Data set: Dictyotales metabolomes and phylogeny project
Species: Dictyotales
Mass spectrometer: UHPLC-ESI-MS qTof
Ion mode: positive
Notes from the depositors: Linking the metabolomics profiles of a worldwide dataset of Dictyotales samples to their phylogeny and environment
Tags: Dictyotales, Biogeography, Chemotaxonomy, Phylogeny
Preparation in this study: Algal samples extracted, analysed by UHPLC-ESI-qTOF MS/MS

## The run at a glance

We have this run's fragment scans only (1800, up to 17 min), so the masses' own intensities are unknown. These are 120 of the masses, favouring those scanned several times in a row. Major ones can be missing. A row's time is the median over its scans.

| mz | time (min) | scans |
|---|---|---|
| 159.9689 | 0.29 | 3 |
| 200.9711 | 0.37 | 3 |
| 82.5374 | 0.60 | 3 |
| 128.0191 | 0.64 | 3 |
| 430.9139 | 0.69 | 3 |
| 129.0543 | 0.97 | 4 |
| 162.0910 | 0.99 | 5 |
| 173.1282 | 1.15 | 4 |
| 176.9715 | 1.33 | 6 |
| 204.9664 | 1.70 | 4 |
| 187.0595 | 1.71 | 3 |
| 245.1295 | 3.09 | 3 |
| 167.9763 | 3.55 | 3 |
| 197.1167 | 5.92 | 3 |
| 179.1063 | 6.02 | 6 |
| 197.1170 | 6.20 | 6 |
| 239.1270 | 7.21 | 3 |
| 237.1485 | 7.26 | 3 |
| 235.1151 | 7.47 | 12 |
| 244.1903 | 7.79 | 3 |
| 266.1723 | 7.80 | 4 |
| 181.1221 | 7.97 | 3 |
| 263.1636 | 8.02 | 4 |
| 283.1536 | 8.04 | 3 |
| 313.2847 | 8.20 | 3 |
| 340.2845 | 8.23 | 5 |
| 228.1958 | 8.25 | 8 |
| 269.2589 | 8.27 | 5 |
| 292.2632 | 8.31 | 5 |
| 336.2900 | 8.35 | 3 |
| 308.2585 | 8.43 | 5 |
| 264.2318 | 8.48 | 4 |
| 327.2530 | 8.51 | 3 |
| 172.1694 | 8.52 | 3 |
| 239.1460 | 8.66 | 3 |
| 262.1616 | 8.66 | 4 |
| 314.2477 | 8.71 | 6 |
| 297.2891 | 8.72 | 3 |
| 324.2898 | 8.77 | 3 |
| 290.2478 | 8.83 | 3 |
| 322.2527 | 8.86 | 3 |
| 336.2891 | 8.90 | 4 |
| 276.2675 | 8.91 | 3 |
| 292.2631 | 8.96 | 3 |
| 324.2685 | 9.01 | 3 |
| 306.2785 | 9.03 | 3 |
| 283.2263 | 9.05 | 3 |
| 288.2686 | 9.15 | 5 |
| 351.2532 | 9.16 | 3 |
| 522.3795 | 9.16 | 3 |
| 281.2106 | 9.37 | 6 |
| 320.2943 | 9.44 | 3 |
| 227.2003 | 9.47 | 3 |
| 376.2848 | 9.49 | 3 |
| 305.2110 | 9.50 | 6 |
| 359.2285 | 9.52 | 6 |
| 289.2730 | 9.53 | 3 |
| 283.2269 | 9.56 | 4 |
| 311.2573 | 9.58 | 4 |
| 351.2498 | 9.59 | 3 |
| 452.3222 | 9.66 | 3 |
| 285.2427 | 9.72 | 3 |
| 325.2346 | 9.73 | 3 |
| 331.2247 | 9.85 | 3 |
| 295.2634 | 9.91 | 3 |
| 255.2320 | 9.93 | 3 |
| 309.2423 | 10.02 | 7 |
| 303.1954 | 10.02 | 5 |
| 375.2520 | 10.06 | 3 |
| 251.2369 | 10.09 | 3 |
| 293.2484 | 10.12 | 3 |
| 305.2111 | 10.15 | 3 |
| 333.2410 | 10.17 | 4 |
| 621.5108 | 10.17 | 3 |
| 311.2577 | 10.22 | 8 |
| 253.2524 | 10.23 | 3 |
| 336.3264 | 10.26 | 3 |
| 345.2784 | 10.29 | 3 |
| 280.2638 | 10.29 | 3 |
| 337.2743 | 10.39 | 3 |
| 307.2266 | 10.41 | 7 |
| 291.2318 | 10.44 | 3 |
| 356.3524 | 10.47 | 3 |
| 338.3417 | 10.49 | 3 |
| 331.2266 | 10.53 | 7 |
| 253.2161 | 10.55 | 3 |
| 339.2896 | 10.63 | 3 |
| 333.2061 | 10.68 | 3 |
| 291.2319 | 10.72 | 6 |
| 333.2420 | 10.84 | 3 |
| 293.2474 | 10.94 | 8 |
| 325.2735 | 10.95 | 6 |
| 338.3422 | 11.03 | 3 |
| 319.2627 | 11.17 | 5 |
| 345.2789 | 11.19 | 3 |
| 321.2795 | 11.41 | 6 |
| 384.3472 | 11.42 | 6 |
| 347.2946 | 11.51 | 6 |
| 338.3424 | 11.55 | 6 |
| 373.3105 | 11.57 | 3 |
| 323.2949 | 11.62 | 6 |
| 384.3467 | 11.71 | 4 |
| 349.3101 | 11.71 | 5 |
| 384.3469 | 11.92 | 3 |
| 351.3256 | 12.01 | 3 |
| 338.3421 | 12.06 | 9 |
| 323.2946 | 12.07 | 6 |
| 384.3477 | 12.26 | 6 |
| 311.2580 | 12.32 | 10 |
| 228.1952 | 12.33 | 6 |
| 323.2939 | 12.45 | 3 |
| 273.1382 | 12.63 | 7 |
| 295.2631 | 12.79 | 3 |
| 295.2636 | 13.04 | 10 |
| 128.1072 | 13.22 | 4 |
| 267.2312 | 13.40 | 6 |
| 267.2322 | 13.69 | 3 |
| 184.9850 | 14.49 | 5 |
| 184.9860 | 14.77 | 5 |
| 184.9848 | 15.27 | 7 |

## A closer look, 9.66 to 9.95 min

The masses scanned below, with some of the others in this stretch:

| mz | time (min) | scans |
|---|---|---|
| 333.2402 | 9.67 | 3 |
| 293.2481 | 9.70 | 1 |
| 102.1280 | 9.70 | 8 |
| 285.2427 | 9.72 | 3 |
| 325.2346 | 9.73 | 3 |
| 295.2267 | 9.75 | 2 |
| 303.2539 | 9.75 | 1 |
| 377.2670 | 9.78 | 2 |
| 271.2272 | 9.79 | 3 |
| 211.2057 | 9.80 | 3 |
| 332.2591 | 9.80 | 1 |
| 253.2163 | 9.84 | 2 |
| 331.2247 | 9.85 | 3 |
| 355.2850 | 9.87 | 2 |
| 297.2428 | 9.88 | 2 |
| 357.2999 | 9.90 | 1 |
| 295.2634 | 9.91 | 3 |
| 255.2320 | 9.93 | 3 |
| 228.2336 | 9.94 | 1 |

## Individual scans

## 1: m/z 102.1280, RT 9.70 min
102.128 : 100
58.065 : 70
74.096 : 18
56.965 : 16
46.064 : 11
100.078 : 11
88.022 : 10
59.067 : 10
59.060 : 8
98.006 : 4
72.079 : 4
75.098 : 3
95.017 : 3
[M+H]+ of C6H15N; best candidate, uncertain: Triethylamine, CCN(CC)CC. Likely class: Organonitrogen compounds.
Ranked candidates for C6H15N [M+H]+:
  Triethylamine, CCN(CC)CC: 0.64
  something else: 0.36
Annotated peaks:
  m/z 102.128 precursor
  m/z 74.096 C4H12N+
  m/z 58.065 C3H8N+

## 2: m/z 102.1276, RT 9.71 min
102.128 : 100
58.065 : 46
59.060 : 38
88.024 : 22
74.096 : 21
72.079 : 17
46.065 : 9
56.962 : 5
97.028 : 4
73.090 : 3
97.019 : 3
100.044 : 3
[M+H]+ of C6H15N; best candidate, uncertain: Triethylamine, CCN(CC)CC.

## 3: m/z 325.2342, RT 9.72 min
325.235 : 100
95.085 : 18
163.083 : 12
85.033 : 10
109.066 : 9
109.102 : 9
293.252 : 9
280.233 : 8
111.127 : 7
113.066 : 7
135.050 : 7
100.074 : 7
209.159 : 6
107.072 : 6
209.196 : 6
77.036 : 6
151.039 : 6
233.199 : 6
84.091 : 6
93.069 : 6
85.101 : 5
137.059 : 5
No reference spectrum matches. No confident formula. By mass alone: 95.085 C7H11+, 85.101 C6H13+.

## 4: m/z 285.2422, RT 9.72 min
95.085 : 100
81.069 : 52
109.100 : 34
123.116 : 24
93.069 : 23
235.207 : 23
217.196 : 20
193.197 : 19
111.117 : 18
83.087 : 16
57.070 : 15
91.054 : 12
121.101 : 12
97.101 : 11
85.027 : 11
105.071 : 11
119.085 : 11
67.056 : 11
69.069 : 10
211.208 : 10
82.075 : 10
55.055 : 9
Ion formula C17H33O3+; adduct and structure open.
Annotated peaks:
  m/z 235.207 C16H27O+
  m/z 217.196 C16H25+
  m/z 123.116 C9H15+
  m/z 121.101 C9H13+
  m/z 119.085 C9H11+
  m/z 111.117 C8H15+
  m/z 109.100 C8H13+
  m/z 97.101 C7H13+
  m/z 95.085 C7H11+
  m/z 93.069 C7H9+
  m/z 91.054 C7H7+
  m/z 85.027 C4H5O2+
  m/z 81.069 C6H9+
  m/z 57.070 C4H9+

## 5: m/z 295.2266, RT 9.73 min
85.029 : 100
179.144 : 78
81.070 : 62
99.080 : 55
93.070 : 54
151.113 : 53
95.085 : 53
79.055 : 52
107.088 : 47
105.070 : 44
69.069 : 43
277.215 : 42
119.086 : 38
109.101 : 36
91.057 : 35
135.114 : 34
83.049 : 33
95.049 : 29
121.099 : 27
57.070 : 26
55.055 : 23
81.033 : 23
Ion formula probably C18H31O3+.
Annotated peaks:
  m/z 277.215 C18H29O2+
  m/z 119.086 C9H11+
  m/z 109.101 C8H13+
  m/z 105.070 C8H9+
  m/z 99.080 C6H11O+
  m/z 95.085 C7H11+
  m/z 95.049 C6H7O+
  m/z 93.070 C7H9+
  m/z 85.029 C4H5O2+
  m/z 83.049 C5H7O+
  m/z 81.070 C6H9+
  m/z 81.033 C5H5O+
  m/z 79.055 C6H7+
  m/z 69.069 C5H9+
  m/z 57.070 C4H9+
  m/z 55.055 C4H7+

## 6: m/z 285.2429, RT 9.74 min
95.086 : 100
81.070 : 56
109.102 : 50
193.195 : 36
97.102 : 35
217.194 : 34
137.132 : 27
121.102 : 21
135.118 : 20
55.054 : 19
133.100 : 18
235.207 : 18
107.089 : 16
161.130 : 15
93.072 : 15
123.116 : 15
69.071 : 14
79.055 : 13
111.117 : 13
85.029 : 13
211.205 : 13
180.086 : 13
Ion formula probably C17H33O3+.
Annotated peaks:
  m/z 217.194 C16H25+
  m/z 211.205 C14H27O+
  m/z 193.195 C14H25+
  m/z 137.132 C10H17+
  m/z 135.118 C10H15+
  m/z 123.116 C9H15+
  m/z 111.117 C8H15+
  m/z 109.102 C8H13+
  m/z 97.102 C7H13+
  m/z 95.086 C7H11+
  m/z 85.029 C4H5O2+
  m/z 81.070 C6H9+
  m/z 79.055 C6H7+
  m/z 69.071 C5H9+
  m/z 55.054 C4H7+

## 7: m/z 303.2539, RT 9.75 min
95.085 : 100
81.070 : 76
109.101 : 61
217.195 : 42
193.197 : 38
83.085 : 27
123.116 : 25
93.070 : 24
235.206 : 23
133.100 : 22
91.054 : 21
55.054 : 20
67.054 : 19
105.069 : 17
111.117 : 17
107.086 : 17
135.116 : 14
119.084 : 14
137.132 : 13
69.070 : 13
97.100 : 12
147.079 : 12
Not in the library, but it fragments like Nephrosteranic acid (CCCCCCCCCCCC1OC(=O)C(C)C1C(=O)O) offset by +4.0313 = +H4. Formula C17H34O4, [M+H]+. The scaffold is a hypothesis.
Annotated peaks:
  m/z 235.206 C16H27O+
  m/z 217.195 C16H25+
  m/z 137.132 C10H17+
  m/z 133.100 C10H13+
  m/z 123.116 C9H15+
  m/z 111.117 C8H15+
  m/z 109.101 C8H13+
  m/z 107.086 C8H11+
  m/z 105.069 C8H9+
  m/z 97.100 C7H13+
  m/z 95.085 C7H11+
  m/z 93.070 C7H9+
  m/z 91.054 C7H7+
  m/z 83.085 C6H11+
  m/z 81.070 C6H9+
  m/z 69.070 C5H9+
  m/z 67.054 C5H7+
  m/z 55.054 C4H7+

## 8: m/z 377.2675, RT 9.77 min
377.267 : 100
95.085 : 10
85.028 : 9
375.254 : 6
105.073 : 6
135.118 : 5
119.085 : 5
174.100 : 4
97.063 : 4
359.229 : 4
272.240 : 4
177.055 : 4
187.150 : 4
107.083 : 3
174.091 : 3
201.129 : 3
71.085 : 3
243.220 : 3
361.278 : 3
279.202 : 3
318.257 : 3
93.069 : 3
Ion formula probably C23H37O4+.

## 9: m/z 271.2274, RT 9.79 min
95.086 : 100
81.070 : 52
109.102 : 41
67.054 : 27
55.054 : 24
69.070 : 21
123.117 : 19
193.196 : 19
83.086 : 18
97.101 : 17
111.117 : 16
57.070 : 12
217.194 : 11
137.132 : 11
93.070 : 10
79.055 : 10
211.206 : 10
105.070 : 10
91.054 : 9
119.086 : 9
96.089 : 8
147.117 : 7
Likely formula C16H30O3 ([M+H]+, ion C16H31O3+).
Annotated peaks:
  m/z 211.206 C14H27O+
  m/z 193.196 C14H25+
  m/z 147.117 C11H15+
  m/z 137.132 C10H17+
  m/z 123.117 C9H15+
  m/z 119.086 C9H11+
  m/z 111.117 C8H15+
  m/z 109.102 C8H13+
  m/z 105.070 C8H9+
  m/z 97.101 C7H13+
  m/z 95.086 C7H11+
  m/z 93.070 C7H9+
  m/z 91.054 C7H7+
  m/z 83.086 C6H11+
  m/z 81.070 C6H9+
  m/z 79.055 C6H7+
  m/z 69.070 C5H9+
  m/z 67.054 C5H7+
  m/z 57.070 C4H9+
  m/z 55.054 C4H7+

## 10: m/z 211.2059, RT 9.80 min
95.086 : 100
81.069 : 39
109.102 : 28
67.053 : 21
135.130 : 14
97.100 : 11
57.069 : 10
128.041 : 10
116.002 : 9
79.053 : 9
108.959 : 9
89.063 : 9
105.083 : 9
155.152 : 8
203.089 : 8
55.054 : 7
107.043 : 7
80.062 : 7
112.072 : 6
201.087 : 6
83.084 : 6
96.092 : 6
Ion formula probably C14H27O+.
Annotated peaks:
  m/z 109.102 C8H13+
  m/z 95.086 C7H11+
  m/z 81.069 C6H9+
  m/z 57.069 C4H9+
  m/z 55.054 C4H7+

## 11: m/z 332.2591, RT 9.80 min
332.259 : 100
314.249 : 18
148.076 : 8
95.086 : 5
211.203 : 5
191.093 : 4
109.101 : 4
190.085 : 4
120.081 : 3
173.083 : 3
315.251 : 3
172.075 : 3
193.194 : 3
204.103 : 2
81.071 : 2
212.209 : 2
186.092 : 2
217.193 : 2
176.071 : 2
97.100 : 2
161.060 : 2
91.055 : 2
Ion formula probably C21H34NO2+.
Annotated peaks:
  m/z 332.259 precursor
  m/z 314.249 C21H32NO+
  m/z 191.093 C11H13NO2+•
  m/z 176.071 C10H10NO2+
  m/z 173.083 C11H11NO+•
  m/z 172.075 C11H10NO+
  m/z 161.060 C10H9O2+
  m/z 148.076 C9H10NO+
  m/z 120.081 C8H10N+
  m/z 109.101 C8H13+
  m/z 95.086 C7H11+
  m/z 81.071 C6H9+

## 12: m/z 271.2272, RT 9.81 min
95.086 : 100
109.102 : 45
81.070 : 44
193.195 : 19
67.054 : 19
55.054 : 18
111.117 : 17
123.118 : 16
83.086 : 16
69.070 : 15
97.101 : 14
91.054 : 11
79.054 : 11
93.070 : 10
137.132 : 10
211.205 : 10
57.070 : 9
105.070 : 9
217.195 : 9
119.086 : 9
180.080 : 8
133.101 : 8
Likely formula C16H30O3 ([M+H]+, ion C16H31O3+).
Annotated peaks:
  m/z 217.195 C16H25+
  m/z 211.205 C14H27O+
  m/z 193.195 C14H25+
  m/z 137.132 C10H17+
  m/z 133.101 C10H13+
  m/z 123.118 C9H15+
  m/z 119.086 C9H11+
  m/z 111.117 C8H15+
  m/z 109.102 C8H13+
  m/z 105.070 C8H9+
  m/z 97.101 C7H13+
  m/z 95.086 C7H11+
  m/z 93.070 C7H9+
  m/z 91.054 C7H7+
  m/z 83.086 C6H11+
  m/z 81.070 C6H9+
  m/z 79.054 C6H7+
  m/z 69.070 C5H9+
  m/z 67.054 C5H7+
  m/z 57.070 C4H9+
  m/z 55.054 C4H7+

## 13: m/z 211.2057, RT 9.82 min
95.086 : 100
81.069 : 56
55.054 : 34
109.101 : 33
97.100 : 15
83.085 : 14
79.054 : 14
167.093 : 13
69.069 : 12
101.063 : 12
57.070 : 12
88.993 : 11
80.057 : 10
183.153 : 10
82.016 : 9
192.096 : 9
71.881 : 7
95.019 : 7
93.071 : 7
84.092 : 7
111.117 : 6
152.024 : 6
Ion formula probably C14H27O+.
Ranked candidates for C14H26O [M+H]+:
  7E-Tetradecen-2-one, CCCCCCC=CCCCCC(C)=O: 0.11
  something else: 0.89
Annotated peaks:
  m/z 111.117 C8H15+
  m/z 109.101 C8H13+
  m/z 97.100 C7H13+
  m/z 95.086 C7H11+
  m/z 83.085 C6H11+
  m/z 81.069 C6H9+
  m/z 79.054 C6H7+
  m/z 69.069 C5H9+
  m/z 57.070 C4H9+
  m/z 55.054 C4H7+

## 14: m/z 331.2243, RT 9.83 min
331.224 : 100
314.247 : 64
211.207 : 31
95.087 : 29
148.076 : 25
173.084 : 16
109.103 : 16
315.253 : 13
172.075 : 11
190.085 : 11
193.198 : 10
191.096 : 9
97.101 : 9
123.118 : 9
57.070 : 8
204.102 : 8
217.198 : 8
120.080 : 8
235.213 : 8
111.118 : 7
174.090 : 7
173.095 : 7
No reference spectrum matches. No confident formula. By mass alone: 111.118 C8H15+, 97.101 C7H13+, 57.070 C4H9+.

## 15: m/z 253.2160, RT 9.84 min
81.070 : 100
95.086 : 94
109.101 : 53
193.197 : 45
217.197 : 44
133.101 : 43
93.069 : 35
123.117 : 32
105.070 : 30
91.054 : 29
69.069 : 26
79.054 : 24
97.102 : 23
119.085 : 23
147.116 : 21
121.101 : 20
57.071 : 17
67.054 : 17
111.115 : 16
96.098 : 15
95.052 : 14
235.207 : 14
Elutes with scan 9, and the two masses fit one molecule, C16H30O3, as [M+H]+ there and [M+H-H2O]+ here. That would make the ion C16H29O2+.
Annotated peaks:
  m/z 133.101 C10H13+
  m/z 123.117 C9H15+
  m/z 121.101 C9H13+
  m/z 119.085 C9H11+
  m/z 109.101 C8H13+
  m/z 105.070 C8H9+
  m/z 97.102 C7H13+
  m/z 95.086 C7H11+
  m/z 93.069 C7H9+
  m/z 91.054 C7H7+
  m/z 81.070 C6H9+
  m/z 79.054 C6H7+
  m/z 69.069 C5H9+
  m/z 67.054 C5H7+

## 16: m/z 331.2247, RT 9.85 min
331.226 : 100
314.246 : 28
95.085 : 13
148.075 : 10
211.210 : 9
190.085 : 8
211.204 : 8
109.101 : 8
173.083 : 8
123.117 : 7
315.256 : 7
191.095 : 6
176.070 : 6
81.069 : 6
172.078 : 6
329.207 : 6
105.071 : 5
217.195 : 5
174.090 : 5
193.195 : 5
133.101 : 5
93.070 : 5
Ion formula probably C19H32NaO3+. Another ion of the same compound would help confirm this.

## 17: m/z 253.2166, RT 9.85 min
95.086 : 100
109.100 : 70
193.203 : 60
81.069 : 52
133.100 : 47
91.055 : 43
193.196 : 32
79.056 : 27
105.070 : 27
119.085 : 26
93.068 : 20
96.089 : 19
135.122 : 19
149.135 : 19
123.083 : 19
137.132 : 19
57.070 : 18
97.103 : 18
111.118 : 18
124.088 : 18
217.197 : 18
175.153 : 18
Comes out with scan 9, and the two masses fit one molecule, C16H30O3, as [M+H]+ there and [M+H-H2O]+ here. That would make the ion C16H29O2+.
Annotated peaks:
  m/z 193.196 C14H25+
  m/z 137.132 C10H17+
  m/z 133.100 C10H13+
  m/z 119.085 C9H11+
  m/z 109.100 C8H13+
  m/z 105.070 C8H9+
  m/z 95.086 C7H11+
  m/z 91.055 C7H7+
  m/z 81.069 C6H9+
  m/z 57.070 C4H9+

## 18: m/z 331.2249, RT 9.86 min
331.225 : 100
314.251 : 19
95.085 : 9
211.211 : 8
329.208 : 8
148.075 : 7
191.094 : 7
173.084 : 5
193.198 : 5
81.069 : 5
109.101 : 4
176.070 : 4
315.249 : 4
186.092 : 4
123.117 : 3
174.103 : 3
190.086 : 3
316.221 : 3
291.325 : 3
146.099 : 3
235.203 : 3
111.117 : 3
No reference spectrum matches. No confident formula. By mass alone: 123.117 C9H15+, 111.117 C8H15+, 109.101 C8H13+, 95.085 C7H11+, 81.069 C6H9+.

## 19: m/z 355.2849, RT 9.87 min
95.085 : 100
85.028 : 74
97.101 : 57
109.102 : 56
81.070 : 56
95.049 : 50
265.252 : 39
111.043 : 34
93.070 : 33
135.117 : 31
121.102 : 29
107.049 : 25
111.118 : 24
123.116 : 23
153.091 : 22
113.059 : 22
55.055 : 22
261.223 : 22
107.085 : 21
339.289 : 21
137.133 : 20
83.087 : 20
Ion formula probably C21H39O4+.
Annotated peaks:
  m/z 265.252 C18H33O+
  m/z 153.091 C9H13O2+
  m/z 137.133 C10H17+
  m/z 135.117 C10H15+
  m/z 123.116 C9H15+
  m/z 121.102 C9H13+
  m/z 113.059 C6H9O2+
  m/z 111.118 C8H15+
  m/z 111.043 C6H7O2+
  m/z 109.102 C8H13+
  m/z 107.085 C8H11+
  m/z 107.049 C7H7O+
  m/z 97.101 C7H13+
  m/z 95.085 C7H11+
  m/z 95.049 C6H7O+
  m/z 93.070 C7H9+
  m/z 85.028 C4H5O2+
  m/z 81.070 C6H9+
  m/z 55.055 C4H7+

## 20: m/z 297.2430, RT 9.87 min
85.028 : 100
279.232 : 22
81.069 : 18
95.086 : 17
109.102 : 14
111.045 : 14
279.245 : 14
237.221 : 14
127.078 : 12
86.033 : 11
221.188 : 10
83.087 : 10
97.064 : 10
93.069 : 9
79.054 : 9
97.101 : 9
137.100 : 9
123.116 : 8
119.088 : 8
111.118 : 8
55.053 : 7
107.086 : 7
Ion formula probably C18H33O3+.
Annotated peaks:
  m/z 279.232 C18H31O2+
  m/z 237.221 C16H29O+
  m/z 123.116 C9H15+
  m/z 111.118 C8H15+
  m/z 111.045 C6H7O2+
  m/z 109.102 C8H13+
  m/z 107.086 C8H11+
  m/z 97.101 C7H13+
  m/z 97.064 C6H9O+
  m/z 95.086 C7H11+
  m/z 93.069 C7H9+
  m/z 85.028 C4H5O2+
  m/z 81.069 C6H9+
  m/z 79.054 C6H7+
  m/z 55.053 C4H7+

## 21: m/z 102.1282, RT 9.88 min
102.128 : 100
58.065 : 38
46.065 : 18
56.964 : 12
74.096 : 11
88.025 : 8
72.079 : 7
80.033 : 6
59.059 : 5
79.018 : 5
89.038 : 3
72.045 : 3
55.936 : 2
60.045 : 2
[M+H]+ of C6H15N; best candidate, uncertain: Triethylamine, CCN(CC)CC. Likely class: Organonitrogen compounds.
Ranked candidates for C6H15N [M+H]+:
  Triethylamine, CCN(CC)CC: 0.65
  something else: 0.35
Annotated peaks:
  m/z 102.128 precursor
  m/z 74.096 C4H12N+
  m/z 58.065 C3H8N+
  m/z 46.065 C2H8N+

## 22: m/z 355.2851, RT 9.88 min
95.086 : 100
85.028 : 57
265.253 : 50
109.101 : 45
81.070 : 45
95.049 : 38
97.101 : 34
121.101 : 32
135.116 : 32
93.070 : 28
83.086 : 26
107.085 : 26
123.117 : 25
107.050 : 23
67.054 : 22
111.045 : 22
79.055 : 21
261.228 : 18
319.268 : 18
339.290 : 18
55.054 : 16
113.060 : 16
Ion formula probably C21H39O4+.
Annotated peaks:
  m/z 265.253 C18H33O+
  m/z 135.116 C10H15+
  m/z 123.117 C9H15+
  m/z 121.101 C9H13+
  m/z 113.060 C6H9O2+
  m/z 109.101 C8H13+
  m/z 107.085 C8H11+
  m/z 107.050 C7H7O+
  m/z 97.101 C7H13+
  m/z 95.086 C7H11+
  m/z 95.049 C6H7O+
  m/z 93.070 C7H9+
  m/z 85.028 C4H5O2+
  m/z 83.086 C6H11+
  m/z 81.070 C6H9+
  m/z 79.055 C6H7+
  m/z 67.054 C5H7+
  m/z 55.054 C4H7+

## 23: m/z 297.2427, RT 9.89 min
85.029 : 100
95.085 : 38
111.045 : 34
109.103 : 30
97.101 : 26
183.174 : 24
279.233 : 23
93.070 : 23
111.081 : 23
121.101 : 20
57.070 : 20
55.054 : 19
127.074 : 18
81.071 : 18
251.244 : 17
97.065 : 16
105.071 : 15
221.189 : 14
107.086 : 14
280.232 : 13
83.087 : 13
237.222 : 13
Ion formula C18H33O3+; adduct and structure open.
Annotated peaks:
  m/z 279.233 C18H31O2+
  m/z 237.222 C16H29O+
  m/z 183.174 C12H23O+
  m/z 121.101 C9H13+
  m/z 111.081 C7H11O+
  m/z 107.086 C8H11+
  m/z 97.101 C7H13+
  m/z 97.065 C6H9O+
  m/z 95.085 C7H11+
  m/z 93.070 C7H9+
  m/z 85.029 C4H5O2+
  m/z 81.071 C6H9+
  m/z 57.070 C4H9+
  m/z 55.054 C4H7+

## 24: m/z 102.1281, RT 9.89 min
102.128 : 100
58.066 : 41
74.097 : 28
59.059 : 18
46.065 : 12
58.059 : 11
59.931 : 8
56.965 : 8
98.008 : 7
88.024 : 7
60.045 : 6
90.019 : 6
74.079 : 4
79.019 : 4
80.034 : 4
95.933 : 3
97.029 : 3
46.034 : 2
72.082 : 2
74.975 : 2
[M+H]+ of C6H15N; best candidate, uncertain: Triethylamine, CCN(CC)CC. Likely class: Organonitrogen compounds. This scan alone may not settle the call.
Ranked candidates for C6H15N [M+H]+:
  Triethylamine, CCN(CC)CC: 0.61
  something else: 0.39
Annotated peaks:
  m/z 102.128 precursor
  m/z 74.097 C4H12N+
  m/z 58.066 C3H8N+
  m/z 46.065 C2H8N+

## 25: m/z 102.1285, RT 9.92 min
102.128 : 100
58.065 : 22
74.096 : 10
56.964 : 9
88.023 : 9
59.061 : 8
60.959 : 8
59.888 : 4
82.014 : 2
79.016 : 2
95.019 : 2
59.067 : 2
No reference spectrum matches. No confident formula. Precursor loses C2H4 to 74.096. By mass alone: 74.096 C4H12N+, 58.065 C3H8N+.

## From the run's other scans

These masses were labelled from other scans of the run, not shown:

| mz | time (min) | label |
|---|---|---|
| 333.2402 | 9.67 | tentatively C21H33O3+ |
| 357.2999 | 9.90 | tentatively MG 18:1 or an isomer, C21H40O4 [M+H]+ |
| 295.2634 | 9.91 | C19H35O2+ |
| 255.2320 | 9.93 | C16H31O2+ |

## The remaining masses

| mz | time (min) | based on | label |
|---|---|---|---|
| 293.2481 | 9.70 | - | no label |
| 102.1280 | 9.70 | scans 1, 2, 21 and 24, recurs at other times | tentatively Triethylamine, C6H15N [M+H]+, usually a lab contaminant (perhaps background, or a peak's tail) |
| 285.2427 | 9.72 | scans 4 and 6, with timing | probably [M+H-H2O]+ of the molecule that gives 303.2539 (C17H34O4) |
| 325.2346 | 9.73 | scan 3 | no label |
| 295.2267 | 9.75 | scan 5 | tentatively C18H31O3+ |
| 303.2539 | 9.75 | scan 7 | probably C17H34O4 [M+H]+ |
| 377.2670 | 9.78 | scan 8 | tentatively C23H37O4+ |
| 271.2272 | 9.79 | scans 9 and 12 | probably C16H30O3 [M+H]+ |
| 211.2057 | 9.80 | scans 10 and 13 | tentatively C14H27O+ |
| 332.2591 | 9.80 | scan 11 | tentatively C21H34NO2+ |
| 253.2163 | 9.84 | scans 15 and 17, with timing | probably [M+H-H2O]+ of the molecule that gives 271.2272 (C16H30O3) |
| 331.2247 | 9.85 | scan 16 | tentatively C19H32NaO3+ |
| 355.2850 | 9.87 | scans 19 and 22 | tentatively C21H39O4+ |
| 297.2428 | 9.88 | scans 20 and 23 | tentatively C18H33O3+ |
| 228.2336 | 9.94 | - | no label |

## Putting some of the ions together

- At 9.75 min, 2 masses probably come from one molecule, C17H34O4: 303.2539 [M+H]+ and 285.2427 [M+H-H2O]+.
- At 9.79 min, 2 masses probably come from one molecule, C16H30O3: 271.2272 [M+H]+ and 253.2163 [M+H-H2O]+.